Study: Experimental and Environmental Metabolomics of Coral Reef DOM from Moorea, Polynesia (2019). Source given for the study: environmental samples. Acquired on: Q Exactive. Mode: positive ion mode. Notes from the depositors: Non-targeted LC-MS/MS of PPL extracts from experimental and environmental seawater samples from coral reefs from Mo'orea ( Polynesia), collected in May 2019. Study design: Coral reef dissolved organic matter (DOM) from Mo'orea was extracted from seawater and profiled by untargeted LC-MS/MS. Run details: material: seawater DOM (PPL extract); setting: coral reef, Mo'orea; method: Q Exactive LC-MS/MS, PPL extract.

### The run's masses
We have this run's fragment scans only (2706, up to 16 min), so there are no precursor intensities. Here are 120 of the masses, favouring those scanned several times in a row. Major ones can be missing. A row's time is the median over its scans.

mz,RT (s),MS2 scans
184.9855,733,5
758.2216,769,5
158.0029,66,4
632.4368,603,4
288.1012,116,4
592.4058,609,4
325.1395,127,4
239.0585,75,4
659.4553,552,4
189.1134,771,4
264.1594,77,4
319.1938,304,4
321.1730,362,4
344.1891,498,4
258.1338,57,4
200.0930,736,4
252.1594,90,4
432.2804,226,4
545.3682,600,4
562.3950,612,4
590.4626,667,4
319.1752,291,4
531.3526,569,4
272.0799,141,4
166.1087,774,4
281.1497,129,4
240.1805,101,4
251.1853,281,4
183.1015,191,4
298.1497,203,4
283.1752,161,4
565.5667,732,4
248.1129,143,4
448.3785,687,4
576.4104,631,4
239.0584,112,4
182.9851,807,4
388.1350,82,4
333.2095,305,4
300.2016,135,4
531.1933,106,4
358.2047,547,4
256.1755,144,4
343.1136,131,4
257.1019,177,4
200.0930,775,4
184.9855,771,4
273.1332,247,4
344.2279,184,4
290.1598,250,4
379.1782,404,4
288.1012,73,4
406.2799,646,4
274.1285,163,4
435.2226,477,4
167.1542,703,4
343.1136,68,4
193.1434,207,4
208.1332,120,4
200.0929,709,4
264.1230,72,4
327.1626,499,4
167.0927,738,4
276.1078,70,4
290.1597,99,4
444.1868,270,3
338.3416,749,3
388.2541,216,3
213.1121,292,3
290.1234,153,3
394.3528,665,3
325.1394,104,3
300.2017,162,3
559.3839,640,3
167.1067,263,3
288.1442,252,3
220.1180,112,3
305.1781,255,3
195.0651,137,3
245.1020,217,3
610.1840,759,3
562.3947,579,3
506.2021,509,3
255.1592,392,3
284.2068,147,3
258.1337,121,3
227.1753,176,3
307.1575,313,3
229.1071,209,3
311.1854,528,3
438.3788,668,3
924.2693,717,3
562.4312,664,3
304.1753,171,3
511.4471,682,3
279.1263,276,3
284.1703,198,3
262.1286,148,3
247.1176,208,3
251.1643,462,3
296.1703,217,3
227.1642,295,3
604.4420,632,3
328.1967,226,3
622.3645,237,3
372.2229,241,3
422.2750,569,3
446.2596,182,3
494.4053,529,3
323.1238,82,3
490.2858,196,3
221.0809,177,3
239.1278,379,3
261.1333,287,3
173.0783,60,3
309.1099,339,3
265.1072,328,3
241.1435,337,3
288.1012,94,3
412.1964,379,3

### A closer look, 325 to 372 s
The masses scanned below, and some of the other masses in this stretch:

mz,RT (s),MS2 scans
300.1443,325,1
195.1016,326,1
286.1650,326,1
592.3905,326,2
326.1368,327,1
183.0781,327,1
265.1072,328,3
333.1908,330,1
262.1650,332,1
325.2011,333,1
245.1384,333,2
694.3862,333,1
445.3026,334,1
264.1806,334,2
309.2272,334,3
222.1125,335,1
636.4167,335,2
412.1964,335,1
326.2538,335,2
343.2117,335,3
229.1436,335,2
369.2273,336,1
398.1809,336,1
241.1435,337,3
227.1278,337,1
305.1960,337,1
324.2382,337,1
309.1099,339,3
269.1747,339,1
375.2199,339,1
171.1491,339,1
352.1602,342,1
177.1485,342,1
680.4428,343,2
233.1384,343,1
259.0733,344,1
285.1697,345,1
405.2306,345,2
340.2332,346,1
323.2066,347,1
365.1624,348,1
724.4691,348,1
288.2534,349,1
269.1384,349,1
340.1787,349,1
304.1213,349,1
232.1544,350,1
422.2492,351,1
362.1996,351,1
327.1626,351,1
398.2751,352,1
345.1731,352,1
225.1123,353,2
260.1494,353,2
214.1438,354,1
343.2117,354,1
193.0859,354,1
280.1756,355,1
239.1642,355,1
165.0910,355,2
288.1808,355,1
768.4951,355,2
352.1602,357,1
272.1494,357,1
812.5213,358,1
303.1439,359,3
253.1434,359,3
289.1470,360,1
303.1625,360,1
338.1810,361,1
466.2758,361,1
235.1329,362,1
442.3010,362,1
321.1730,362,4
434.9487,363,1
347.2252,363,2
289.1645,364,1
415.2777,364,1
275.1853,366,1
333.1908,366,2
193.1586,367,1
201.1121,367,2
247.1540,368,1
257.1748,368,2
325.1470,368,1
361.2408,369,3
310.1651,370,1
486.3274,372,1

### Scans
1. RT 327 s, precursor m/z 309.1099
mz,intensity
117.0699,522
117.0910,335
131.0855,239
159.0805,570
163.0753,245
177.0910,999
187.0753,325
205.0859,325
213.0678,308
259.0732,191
Probably not a sample metabolite as such: calcium adduct ion, CaC10H23NO7+. Confidence 0.54.

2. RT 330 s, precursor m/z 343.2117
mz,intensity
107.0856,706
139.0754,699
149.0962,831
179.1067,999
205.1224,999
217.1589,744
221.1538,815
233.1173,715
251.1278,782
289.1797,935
Composition C18H31O6+; not identified further. Confidence 1.00.
Annotated peaks: 107.0856: C8H11+ | 139.0754: C8H11O2+ | 149.0962: C10H13O+ | 179.1067: C11H15O2+ | 217.1589: C15H21O+ | 221.1538: C14H21O2+ | 289.1797: C18H25O3+

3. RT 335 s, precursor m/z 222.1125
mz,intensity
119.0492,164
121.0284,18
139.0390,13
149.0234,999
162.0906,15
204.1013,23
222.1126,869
Composition C12H16NO3+; not identified further. Confidence 1.00.
Annotated peaks: 119.0492: C8H7O+ | 149.0234: C8H5O3+ | 222.1126: C12H16NO3+ (precursor)

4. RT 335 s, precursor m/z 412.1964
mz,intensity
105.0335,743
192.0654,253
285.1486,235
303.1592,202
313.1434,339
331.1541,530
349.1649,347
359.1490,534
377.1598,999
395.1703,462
Composition C20H30NO8+; not identified further. Confidence 1.00.
Annotated peaks: 105.0335: C7H5O+ | 192.0654: C10H10NO3+ | 285.1486: C18H21O3+ | 303.1592: C18H23O4+ | 313.1434: C19H21O4+ | 331.1541: C19H23O5+ | 349.1649: C19H25O6+ | 359.1490: C20H23O6+ | 377.1598: C20H25O7+ | 395.1703: C20H27O8+

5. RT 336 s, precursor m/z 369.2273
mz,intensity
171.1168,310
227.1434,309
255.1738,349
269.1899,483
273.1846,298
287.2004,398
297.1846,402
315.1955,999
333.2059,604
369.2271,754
Composition C20H33O6+; not identified further. Confidence 0.99.
Annotated peaks: 171.1168: C13H15+ | 255.1738: C18H23O+ | 269.1899: C19H25O+ | 273.1846: C18H25O2+ | 287.2004: C19H27O2+ | 297.1846: C20H25O2+ | 315.1955: C20H27O3+ | 333.2059: C20H29O4+ | 369.2271: C20H33O6+ (precursor)

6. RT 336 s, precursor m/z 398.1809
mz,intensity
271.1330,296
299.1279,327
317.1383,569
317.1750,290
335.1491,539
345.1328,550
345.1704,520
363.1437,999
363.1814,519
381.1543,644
C19H28NO8+; most likely C19H24O8 as [M+NH4]+. No structure assigned. Confidence 0.97.
Annotated peaks: 271.1330: C17H19O3+ | 299.1279: C18H19O4+ | 317.1383: C18H21O5+ | 335.1491: C18H23O6+ | 345.1328: C19H21O6+ | 363.1437: C19H23O7+ | 381.1543: C19H25O8+

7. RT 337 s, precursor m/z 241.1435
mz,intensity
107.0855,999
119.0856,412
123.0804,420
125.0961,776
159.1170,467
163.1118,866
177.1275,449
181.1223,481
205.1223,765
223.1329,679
Composition C13H21O4+; not identified further. Confidence 1.00.
Annotated peaks: 107.0855: C8H11+ | 119.0856: C9H11+ | 123.0804: C8H11O+ | 125.0961: C8H13O+ | 159.1170: C12H15+ | 163.1118: C11H15O+ | 177.1275: C12H17O+ | 181.1223: C11H17O2+ | 205.1223: C13H17O2+ | 223.1329: C13H19O3+

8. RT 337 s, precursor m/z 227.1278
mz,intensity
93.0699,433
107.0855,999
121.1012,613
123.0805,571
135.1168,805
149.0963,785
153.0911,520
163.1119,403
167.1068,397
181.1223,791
C12H19O4+; most likely C12H18O4 as [M+H]+. No structure assigned. Confidence 0.81.
Annotated peaks: 93.0699: C7H9+ | 107.0855: C8H11+ | 123.0805: C8H11O+ | 135.1168: C10H15+ | 149.0963: C10H13O+ | 153.0911: C9H13O2+ | 163.1119: C11H15O+ | 167.1068: C10H15O2+ | 181.1223: C11H17O2+

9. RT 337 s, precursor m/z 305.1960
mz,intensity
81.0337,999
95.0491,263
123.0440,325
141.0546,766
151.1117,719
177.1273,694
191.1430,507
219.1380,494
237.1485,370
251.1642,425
C15H29O6+; most likely C15H28O6 as [M+H]+. No structure assigned. Confidence 0.95.
Annotated peaks: 81.0337: C5H5O+ | 95.0491: C6H7O+ | 123.0440: C7H7O2+ | 141.0546: C7H9O3+ | 151.1117: C10H15O+ | 177.1273: C12H17O+ | 191.1430: C13H19O+ | 219.1380: C14H19O2+ | 237.1485: C14H21O3+ | 251.1642: C15H23O3+

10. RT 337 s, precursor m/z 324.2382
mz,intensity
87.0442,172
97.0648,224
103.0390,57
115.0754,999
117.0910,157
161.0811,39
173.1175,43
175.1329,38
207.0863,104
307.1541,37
C15H34NO6+; most likely C15H30O6 as [M+NH4]+. No structure assigned. Confidence 0.97.
Annotated peaks: 87.0442: C4H7O2+ | 97.0648: C6H9O+ | 103.0390: C4H7O3+ | 115.0754: C6H11O2+ | 117.0910: C6H13O2+ | 173.1175: C9H17O3+

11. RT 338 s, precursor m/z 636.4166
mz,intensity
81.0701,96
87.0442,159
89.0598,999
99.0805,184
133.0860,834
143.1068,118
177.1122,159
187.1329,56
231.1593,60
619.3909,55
C28H62NO14+; most likely C28H58O14 as [M+NH4]+. No structure assigned. Confidence 0.99.
Annotated peaks: 81.0701: C6H9+ | 87.0442: C4H7O2+ | 89.0598: C4H9O2+ | 99.0805: C6H11O+ | 133.0860: C6H13O3+ | 143.1068: C8H15O2+ | 177.1122: C8H17O4+ | 187.1329: C10H19O3+ | 231.1593: C12H23O4+ | 619.3909: C28H59O14+

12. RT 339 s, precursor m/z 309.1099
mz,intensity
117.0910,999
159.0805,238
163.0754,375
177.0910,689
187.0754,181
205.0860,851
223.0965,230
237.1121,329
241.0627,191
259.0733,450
Probably not a sample metabolite as such: calcium adduct ion, CaC10H23NO7+. Confidence 0.54.

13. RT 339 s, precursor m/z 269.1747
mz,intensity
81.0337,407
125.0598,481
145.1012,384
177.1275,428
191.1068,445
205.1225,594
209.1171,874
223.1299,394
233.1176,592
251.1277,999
Composition C15H25O4+; not identified further. Confidence 0.97.
Annotated peaks: 81.0337: C5H5O+ | 125.0598: C7H9O2+ | 145.1012: C11H13+ | 177.1275: C12H17O+ | 191.1068: C12H15O2+ | 205.1225: C13H17O2+ | 209.1171: C12H17O3+

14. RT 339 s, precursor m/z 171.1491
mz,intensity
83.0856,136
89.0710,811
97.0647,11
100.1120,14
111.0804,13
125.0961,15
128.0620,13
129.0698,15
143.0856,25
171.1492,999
C9H19N2O+; most likely C9H18N2O as [M+H]+. No structure assigned. Confidence 0.92.
Annotated peaks: 83.0856: C6H11+ | 89.0710: C3H9N2O+ | 171.1492: C9H19N2O+ (precursor)
Chance of each structure for C9H18N2O [M+H]+: 2-amino-N-cyclohexylpropanamide, CC(N)C(=O)NC1CCCCC1: 0.08 | 2-(methylamino)-N-(1-methylcyclopentyl)acetamide, CNCC(=O)NC1(C)CCCC1: 0.04 | 1-Cyclohexyl-3-ethylurea, CCNC(=O)NC1CCCCC1: 0.04 | other: 0.84

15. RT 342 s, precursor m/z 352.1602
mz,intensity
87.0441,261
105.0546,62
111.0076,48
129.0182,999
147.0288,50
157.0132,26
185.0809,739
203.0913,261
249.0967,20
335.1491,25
Tentatively CCCCOC(=O)COC(=O)C(O)(CC(=O)OC)CC(=O)OC or a related isomer (C14H22O9, [M+NH4]+). Confidence 0.51.
Annotated peaks: 87.0441: C4H7O2+ | 105.0546: C4H9O3+ | 111.0076: C5H3O3+ | 129.0182: C5H5O4+ | 147.0288: C5H7O5+ | 185.0809: C9H13O4+ | 203.0913: C9H15O5+

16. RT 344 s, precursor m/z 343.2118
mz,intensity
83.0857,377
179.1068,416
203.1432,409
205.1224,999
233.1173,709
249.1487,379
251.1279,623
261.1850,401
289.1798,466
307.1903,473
Tentative composition C18H31O6+. Confidence 0.81.
Annotated peaks: 83.0857: C6H11+ | 179.1068: C11H15O2+ | 249.1487: C15H21O3+ | 261.1850: C17H25O2+ | 289.1798: C18H25O3+ | 307.1903: C18H27O4+

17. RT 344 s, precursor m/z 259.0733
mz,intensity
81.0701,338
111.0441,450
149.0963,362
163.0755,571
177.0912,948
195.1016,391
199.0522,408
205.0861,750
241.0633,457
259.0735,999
Tentative composition C12H16ClO4+. Confidence 0.81.
Annotated peaks: 81.0701: C6H9+ | 111.0441: C6H7O2+ | 149.0963: C10H13O+ | 163.0755: C10H11O2+ | 177.0912: C11H13O2+ | 195.1016: C11H15O3+ | 199.0522: C10H12ClO2+ | 205.0861: C12H13O3+ | 241.0633: C12H14ClO3+ | 259.0735: C12H16ClO4+ (precursor)

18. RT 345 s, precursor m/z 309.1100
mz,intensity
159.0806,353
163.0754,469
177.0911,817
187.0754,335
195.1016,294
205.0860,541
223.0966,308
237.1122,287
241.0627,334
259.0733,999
Probably not a sample metabolite as such: calcium adduct ion, CaC10H23NO7+. Confidence 0.54.

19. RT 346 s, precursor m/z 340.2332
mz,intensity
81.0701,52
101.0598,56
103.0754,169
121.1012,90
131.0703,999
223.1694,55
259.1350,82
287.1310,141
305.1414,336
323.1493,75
C15H34NO7+; most likely C15H30O7 as [M+NH4]+. No structure assigned. Confidence 0.84.
Annotated peaks: 81.0701: C6H9+ | 101.0598: C5H9O2+ | 103.0754: C5H11O2+ | 131.0703: C6H11O3+ | 223.1694: C14H23O2+

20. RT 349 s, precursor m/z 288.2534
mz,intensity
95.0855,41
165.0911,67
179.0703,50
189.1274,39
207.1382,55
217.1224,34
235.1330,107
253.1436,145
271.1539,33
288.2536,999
Composition C16H34NO3+; not identified further. A better scan would help confirm this.

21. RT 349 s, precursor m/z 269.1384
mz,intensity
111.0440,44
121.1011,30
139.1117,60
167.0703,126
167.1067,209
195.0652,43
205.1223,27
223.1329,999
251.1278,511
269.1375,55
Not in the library, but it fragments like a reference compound (CC(C(=O)O)=C1CCC2(C)CCC(O)C(C)C2C1=O) offset by +1.9793 = +O -CH2. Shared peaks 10, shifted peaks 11. So [M+H]+ of C14H20O5. Treat the relationship as a lead only.
Annotated peaks: 111.0440: C6H7O2+ | 167.1067: C10H15O2+ | 205.1223: C13H17O2+ | 223.1329: C13H19O3+ | 251.1278: C14H19O4+ | 269.1375: C14H21O5+ (precursor)

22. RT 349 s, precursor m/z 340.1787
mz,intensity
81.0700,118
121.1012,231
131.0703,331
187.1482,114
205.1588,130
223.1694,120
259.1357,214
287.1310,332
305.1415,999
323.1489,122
Precursor loses H2O + NH3 to 305.1415. Fragments with one fitting formula: 131.0703 C6H11O3+, 81.0700 C6H9+. Ranked ion formulas (unconfirmed): C14H30NO6S+, score 0.46.

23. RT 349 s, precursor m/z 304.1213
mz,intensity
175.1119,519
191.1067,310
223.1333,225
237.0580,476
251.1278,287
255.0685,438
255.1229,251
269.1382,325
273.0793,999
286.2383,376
C13H22NO5S+; most likely C13H18O5S as [M+NH4]+. No structure assigned. Confidence 0.96.
Annotated peaks: 175.1119: C12H15O+ | 191.1067: C12H15O2+ | 223.1333: C13H19O3+ | 237.0580: C12H13O3S+ | 255.0685: C12H15O4S+ | 255.1229: C13H19O5+ | 273.0793: C12H17O5S+

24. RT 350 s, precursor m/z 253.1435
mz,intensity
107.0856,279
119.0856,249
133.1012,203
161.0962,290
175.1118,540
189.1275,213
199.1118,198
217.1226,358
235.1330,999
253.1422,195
Composition C14H21O4+; not identified further. Confidence 1.00.
Annotated peaks: 107.0856: C8H11+ | 119.0856: C9H11+ | 133.1012: C10H13+ | 161.0962: C11H13O+ | 175.1118: C12H15O+ | 189.1275: C13H17O+ | 199.1118: C14H15O+ | 217.1226: C14H17O2+ | 235.1330: C14H19O3+ | 253.1422: C14H21O4+ (precursor)

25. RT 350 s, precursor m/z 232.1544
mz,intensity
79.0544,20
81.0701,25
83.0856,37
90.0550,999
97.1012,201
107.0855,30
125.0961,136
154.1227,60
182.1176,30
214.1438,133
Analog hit: 3-hydroxy-C8-homoserine lactone | CCCCCC(O)CC(=O)NC1CCOC1=O | [M+H]+ | delta -12.0000 | -C. 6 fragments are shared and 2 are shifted. So [M+H]+ of C11H21NO4. The link is tentative.
Annotated peaks: 79.0544: C6H7+ | 81.0701: C6H9+ | 83.0856: C6H11+ | 90.0550: C3H8NO2+ | 97.1012: C7H13+ | 107.0855: C8H11+ | 125.0961: C8H13O+ | 214.1438: C11H20NO3+

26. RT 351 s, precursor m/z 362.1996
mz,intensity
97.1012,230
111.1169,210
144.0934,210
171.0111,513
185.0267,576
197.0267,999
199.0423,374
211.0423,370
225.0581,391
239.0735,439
Composition C17H32NO5S+; not identified further. This ion alone may not settle the call. Confidence 0.94.
Annotated peaks: 97.1012: C7H13+ | 111.1169: C8H15+ | 144.0934: C11H12+• | 171.0111: C7H7O3S+ | 185.0267: C8H9O3S+ | 197.0267: C9H9O3S+ | 199.0423: C9H11O3S+

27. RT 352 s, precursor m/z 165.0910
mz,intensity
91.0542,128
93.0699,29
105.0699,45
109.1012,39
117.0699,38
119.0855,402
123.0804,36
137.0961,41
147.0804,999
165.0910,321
Composition C10H13O2+; not identified further. Confidence 1.00.
Annotated peaks: 91.0542: C7H7+ | 105.0699: C8H9+ | 119.0855: C9H11+ | 137.0961: C9H13O+ | 147.0804: C10H11O+ | 165.0910: C10H13O2+ (precursor)

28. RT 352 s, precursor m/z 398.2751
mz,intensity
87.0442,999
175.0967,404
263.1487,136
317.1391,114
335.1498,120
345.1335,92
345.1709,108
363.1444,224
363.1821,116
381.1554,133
C18H40NO8+; most likely C18H36O8 as [M+NH4]+. No structure assigned. Confidence 0.97.
Annotated peaks: 87.0442: C4H7O2+ | 175.0967: C8H15O4+

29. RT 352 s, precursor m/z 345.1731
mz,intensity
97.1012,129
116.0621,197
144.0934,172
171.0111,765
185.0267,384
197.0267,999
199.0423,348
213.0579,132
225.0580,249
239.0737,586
C17H29O5S+; most likely C17H28O5S as [M+H]+. No structure assigned. Confidence 0.98.
Annotated peaks: 97.1012: C7H13+ | 116.0621: C9H8+• | 144.0934: C11H12+• | 171.0111: C7H7O3S+ | 185.0267: C8H9O3S+ | 199.0423: C9H11O3S+ | 213.0579: C10H13O3S+

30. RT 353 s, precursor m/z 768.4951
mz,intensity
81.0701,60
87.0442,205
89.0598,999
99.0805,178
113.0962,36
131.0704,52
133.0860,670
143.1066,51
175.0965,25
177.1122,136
C34H74NO17+; most likely C34H70O17 as [M+NH4]+. No structure assigned. Confidence 0.92.
Annotated peaks: 81.0701: C6H9+ | 87.0442: C4H7O2+ | 89.0598: C4H9O2+ | 99.0805: C6H11O+ | 131.0704: C6H11O3+ | 133.0860: C6H13O3+ | 143.1066: C8H15O2+ | 177.1122: C8H17O4+
Chance of each structure for C34H70O17 [M+NH4]+: CCC(CO)(COCCOCCOCCOCCOCCOCCOCCO)COCCOCCOCCOCCOCCOCCOCCO (in silico): 0.07 | CCC(COCCOCCOCCOCCO)(COCCOCCOCCOCCOCCO)COCCOCCOCCOCCOCCO (in silico): 0.04 | other: 0.89

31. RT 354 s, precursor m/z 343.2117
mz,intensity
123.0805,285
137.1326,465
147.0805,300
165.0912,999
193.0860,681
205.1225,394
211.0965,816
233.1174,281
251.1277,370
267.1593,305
C18H31O6+; most likely C18H30O6 as [M+H]+. No structure assigned. Confidence 0.80.
Annotated peaks: 123.0805: C8H11O+ | 137.1326: C10H17+ | 147.0805: C10H11O+ | 165.0912: C10H13O2+ | 211.0965: C11H15O4+ | 267.1593: C15H23O4+

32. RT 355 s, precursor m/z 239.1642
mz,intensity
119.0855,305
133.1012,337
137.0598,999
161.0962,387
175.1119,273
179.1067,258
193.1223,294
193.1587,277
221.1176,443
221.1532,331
Composition C14H23O3+; not identified further. Confidence 1.00.
Annotated peaks: 119.0855: C9H11+ | 133.1012: C10H13+ | 137.0598: C8H9O2+ | 161.0962: C11H13O+ | 175.1119: C12H15O+ | 179.1067: C11H15O2+ | 193.1223: C12H17O2+ | 193.1587: C13H21O+ | 221.1532: C14H21O2+

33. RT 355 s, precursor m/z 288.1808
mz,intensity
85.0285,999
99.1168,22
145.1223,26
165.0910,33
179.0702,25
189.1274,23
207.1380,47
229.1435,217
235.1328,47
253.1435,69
Lipid: CAR 7:1;O (C14H25NO5, [M+H]+).
Annotated peaks: 85.0285: C4H5O2+ | 207.1380: C13H19O2+ | 229.1435: C12H21O4+ | 235.1328: C14H19O3+ | 253.1435: C14H21O4+

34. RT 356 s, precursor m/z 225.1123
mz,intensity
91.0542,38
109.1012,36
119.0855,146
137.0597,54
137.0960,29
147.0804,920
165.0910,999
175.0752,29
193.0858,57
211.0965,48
Composition C12H17O4+; not identified further. Confidence 1.00.
Annotated peaks: 119.0855: C9H11+ | 137.0597: C8H9O2+ | 147.0804: C10H11O+ | 165.0910: C10H13O2+ | 193.0858: C11H13O3+ | 211.0965: C11H15O4+

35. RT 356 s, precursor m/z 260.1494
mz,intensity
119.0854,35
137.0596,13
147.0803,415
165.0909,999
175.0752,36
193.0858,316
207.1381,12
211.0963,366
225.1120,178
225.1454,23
C12H22NO5+; most likely C12H18O5 as [M+NH4]+. No structure assigned. Confidence 0.98.
Annotated peaks: 147.0803: C10H11O+ | 165.0909: C10H13O2+ | 193.0858: C11H13O3+ | 211.0963: C11H15O4+ | 225.1120: C12H17O4+

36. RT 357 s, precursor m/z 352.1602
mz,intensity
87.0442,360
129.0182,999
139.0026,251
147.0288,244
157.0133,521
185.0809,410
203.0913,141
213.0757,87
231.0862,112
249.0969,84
C14H26NO9+; most likely C14H22O9 as [M+NH4]+. No structure assigned. Confidence 0.99.
Annotated peaks: 87.0442: C4H7O2+ | 129.0182: C5H5O4+ | 147.0288: C5H7O5+ | 157.0133: C6H5O5+ | 185.0809: C9H13O4+ | 203.0913: C9H15O5+ | 231.0862: C10H15O6+ | 249.0969: C10H17O7+

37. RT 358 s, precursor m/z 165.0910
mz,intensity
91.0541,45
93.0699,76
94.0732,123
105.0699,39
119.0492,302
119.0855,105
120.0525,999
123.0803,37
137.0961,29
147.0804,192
C10H13O2+; most likely C10H12O2 as [M+H]+. No structure assigned.

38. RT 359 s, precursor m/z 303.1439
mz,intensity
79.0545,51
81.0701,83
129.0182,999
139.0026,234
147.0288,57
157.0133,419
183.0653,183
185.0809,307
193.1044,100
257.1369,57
Composition C14H23O7+; not identified further. Confidence 1.00. Class: Carboxylic acids and derivatives.
Annotated peaks: 79.0545: C6H7+ | 81.0701: C6H9+ | 129.0182: C5H5O4+ | 147.0288: C5H7O5+ | 157.0133: C6H5O5+ | 183.0653: C9H11O4+ | 185.0809: C9H13O4+

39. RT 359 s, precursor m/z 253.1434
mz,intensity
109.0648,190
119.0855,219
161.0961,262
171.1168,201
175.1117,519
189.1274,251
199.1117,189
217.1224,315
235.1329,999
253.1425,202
Level 3: related to the [M+H]+ ion of 14-Hydroxy-Parthenolide, C=C1C(=O)OC2C1CCC(CO)=CCCC1(C)OC21, with -C (-12.0000 Da). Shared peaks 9, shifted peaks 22. Ion C14H21O4+, neutral C14H20O4. The link is tentative.
Annotated peaks: 119.0855: C9H11+ | 161.0961: C11H13O+ | 171.1168: C13H15+ | 175.1117: C12H15O+ | 189.1274: C13H17O+ | 199.1117: C14H15O+ | 217.1224: C14H17O2+ | 235.1329: C14H19O3+ | 253.1425: C14H21O4+ (precursor)

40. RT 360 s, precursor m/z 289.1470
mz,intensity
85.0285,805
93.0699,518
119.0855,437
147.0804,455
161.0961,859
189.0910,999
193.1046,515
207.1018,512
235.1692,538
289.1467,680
Ranked ion formulas (unconfirmed): C14H25O4S+, score 0.90. If right, neutral C14H24O4S, [M+H]+. Assuming C14H25O4S+: assigned ions: 207.1018 C12H15O3+, 193.1046 C12H17S+, 189.0910 C12H13O2+, 161.0961 C11H13O+, 147.0804 C10H11O+, 119.0855 C9H11+, 93.0699 C7H9+, 85.0285 C4H5O2+.

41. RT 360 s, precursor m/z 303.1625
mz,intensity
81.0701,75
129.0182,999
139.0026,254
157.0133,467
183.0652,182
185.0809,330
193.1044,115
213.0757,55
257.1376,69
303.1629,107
Tentative composition C15H27O4S+. This ion alone may not settle the call. Confidence 0.81.
Annotated peaks: 81.0701: C6H9+ | 129.0182: C5H5O4+ | 183.0652: C9H11O4+ | 185.0809: C9H13O4+ | 193.1044: C12H17S+ | 303.1629: C15H27O4S+ (precursor)

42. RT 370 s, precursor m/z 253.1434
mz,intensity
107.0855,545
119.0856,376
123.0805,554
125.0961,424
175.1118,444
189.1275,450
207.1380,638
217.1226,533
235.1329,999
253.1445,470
C14H21O4+; most likely C14H20O4 as [M+H]+. No structure assigned. Confidence 0.73.
Annotated peaks: 107.0855: C8H11+ | 119.0856: C9H11+ | 123.0805: C8H11O+ | 125.0961: C8H13O+ | 175.1118: C12H15O+ | 189.1275: C13H17O+ | 207.1380: C13H19O2+ | 217.1226: C14H17O2+ | 235.1329: C14H19O3+ | 253.1445: C14H21O4+ (precursor)

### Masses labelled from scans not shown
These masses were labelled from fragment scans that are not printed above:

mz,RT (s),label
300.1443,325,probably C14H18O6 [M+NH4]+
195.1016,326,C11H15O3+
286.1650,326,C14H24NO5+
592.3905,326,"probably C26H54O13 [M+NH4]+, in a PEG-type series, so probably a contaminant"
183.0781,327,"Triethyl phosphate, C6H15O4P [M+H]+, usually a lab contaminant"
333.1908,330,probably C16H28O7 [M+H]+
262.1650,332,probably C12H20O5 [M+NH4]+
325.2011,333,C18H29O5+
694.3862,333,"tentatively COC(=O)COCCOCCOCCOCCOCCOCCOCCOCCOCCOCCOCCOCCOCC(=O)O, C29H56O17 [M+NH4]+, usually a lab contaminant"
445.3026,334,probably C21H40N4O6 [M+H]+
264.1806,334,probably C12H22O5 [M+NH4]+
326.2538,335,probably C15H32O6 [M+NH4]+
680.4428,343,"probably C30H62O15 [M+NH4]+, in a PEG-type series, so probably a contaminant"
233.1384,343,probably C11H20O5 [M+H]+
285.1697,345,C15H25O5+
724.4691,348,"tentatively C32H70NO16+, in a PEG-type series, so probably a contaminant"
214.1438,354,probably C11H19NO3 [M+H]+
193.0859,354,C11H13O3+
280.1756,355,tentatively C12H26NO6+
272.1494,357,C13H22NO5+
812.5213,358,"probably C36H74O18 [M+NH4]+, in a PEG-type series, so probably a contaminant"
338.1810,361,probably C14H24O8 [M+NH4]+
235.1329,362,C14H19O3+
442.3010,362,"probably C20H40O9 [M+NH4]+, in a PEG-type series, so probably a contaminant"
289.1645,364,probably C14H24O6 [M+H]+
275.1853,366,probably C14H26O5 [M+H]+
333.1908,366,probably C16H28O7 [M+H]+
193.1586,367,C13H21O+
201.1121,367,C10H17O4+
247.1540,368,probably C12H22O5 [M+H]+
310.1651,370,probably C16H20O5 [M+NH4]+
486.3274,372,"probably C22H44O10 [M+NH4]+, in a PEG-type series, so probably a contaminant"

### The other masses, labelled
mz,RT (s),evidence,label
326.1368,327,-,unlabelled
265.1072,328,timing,probably [M+H-H2O]+ of the molecule that gives 300.1443 (C14H18O6)
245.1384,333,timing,probably [M+H]+ of the molecule that gives 262.1650 (C12H20O5)
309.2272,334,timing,probably [M+H]+ of the molecule that gives 326.2538 (C15H32O6)
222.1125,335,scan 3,C12H16NO3+
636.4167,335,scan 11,"probably C28H58O14 [M+NH4]+, in a PEG-type series, so probably a contaminant"
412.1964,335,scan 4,C20H30NO8+
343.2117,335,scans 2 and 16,C18H31O6+
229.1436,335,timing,probably [M+H-H2O]+ of the molecule that gives 264.1806 (C12H22O5)
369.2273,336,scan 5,C20H33O6+
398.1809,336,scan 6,probably C19H24O8 [M+NH4]+
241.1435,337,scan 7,C13H21O4+
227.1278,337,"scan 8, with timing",probably [M+H-H2O]+ of the molecule that gives 262.1650 (C12H20O5)
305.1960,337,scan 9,probably C15H28O6 [M+H]+
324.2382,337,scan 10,probably C15H30O6 [M+NH4]+
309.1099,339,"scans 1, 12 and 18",probably a calcium adduct ion
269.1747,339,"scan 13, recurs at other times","C15H25O4+ (perhaps background, or a peak's tail)"
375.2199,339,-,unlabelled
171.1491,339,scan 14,probably C9H18N2O [M+H]+
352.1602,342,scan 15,"tentatively CCCCOC(=O)COC(=O)C(O)(CC(=O)OC)CC(=O)OC or an isomer, C14H22O9 [M+NH4]+, usually a lab contaminant"
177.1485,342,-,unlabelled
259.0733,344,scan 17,tentatively C12H16ClO4+
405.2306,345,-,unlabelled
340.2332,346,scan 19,probably C15H30O7 [M+NH4]+
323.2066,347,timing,probably [M+H]+ of the molecule that gives 340.2332 (C15H30O7)
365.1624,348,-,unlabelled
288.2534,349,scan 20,probably C16H34NO3+
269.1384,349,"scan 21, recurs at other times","probably C14H20O5 [M+H]+ (perhaps background, or a peak's tail)"
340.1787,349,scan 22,unlabelled
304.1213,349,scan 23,probably C13H18O5S [M+NH4]+
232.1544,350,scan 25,probably C11H21NO4 [M+H]+
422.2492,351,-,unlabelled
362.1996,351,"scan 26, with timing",probably [M+NH4]+ of the molecule that gives 345.1731 (C17H28O5S)
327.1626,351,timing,probably [M+H-H2O]+ of the molecule that gives 345.1731 (C17H28O5S)
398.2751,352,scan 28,"probably C18H36O8 [M+NH4]+, in a PEG-type series, so probably a contaminant"
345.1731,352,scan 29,probably C17H28O5S [M+H]+
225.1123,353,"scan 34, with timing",probably [M+H-H2O]+ of the molecule that gives 260.1494 (C12H18O5)
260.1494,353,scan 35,probably C12H18O5 [M+NH4]+
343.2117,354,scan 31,probably C18H30O6 [M+H]+
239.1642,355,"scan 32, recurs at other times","C14H23O3+ (perhaps background, or a peak's tail)"
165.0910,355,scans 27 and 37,probably C10H12O2 [M+H]+
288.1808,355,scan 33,"CAR 7:1;O, C14H25NO5 [M+H]+"
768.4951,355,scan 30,"probably C34H70O17 [M+NH4]+, in a PEG-type series, so probably a contaminant"
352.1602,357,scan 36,probably C14H22O9 [M+NH4]+
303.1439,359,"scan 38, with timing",probably [M+H-H2O]+ of the molecule that gives 338.1810 (C14H24O8)
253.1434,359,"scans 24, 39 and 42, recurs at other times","probably C14H20O4 [M+H]+ (perhaps background, or a peak's tail)"
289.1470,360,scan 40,unlabelled
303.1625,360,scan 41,tentatively C15H27O4S+
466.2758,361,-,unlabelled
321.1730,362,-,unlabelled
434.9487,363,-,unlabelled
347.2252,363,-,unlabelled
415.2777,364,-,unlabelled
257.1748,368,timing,probably [M+H-H2O]+ of the molecule that gives 275.1853 (C14H26O5)
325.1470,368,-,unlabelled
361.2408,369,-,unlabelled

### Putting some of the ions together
- At 325 s, 2 masses probably come from one molecule, C14H18O6: 300.1443 [M+NH4]+ and 265.1072 [M+H-H2O]+.
- At 332 s, 3 masses probably come from one molecule, C12H20O5: 262.1650 [M+NH4]+, 245.1384 [M+H]+ and 227.1278 [M+H-H2O]+.
- At 334 s, 2 masses probably come from one molecule, C12H22O5: 264.1806 [M+NH4]+ and 229.1436 [M+H-H2O]+.
- At 335 s, 2 masses probably come from one molecule, C15H32O6: 326.2538 [M+NH4]+ and 309.2272 [M+H]+.
- At 346 s, 2 masses probably come from one molecule, C15H30O7: 340.2332 [M+NH4]+ and 323.2066 [M+H]+.
- At 352 s, 3 masses probably come from one molecule, C17H28O5S: 345.1731 [M+H]+, 362.1996 [M+NH4]+ and 327.1626 [M+H-H2O]+.
- At 353 s, 2 masses probably come from one molecule, C12H18O5: 260.1494 [M+NH4]+ and 225.1123 [M+H-H2O]+.
- At 361 s, 2 masses probably come from one molecule, C14H24O8: 338.1810 [M+NH4]+ and 303.1439 [M+H-H2O]+.
- At 366 s, 2 masses probably come from one molecule, C14H26O5: 275.1853 [M+H]+ and 257.1748 [M+H-H2O]+.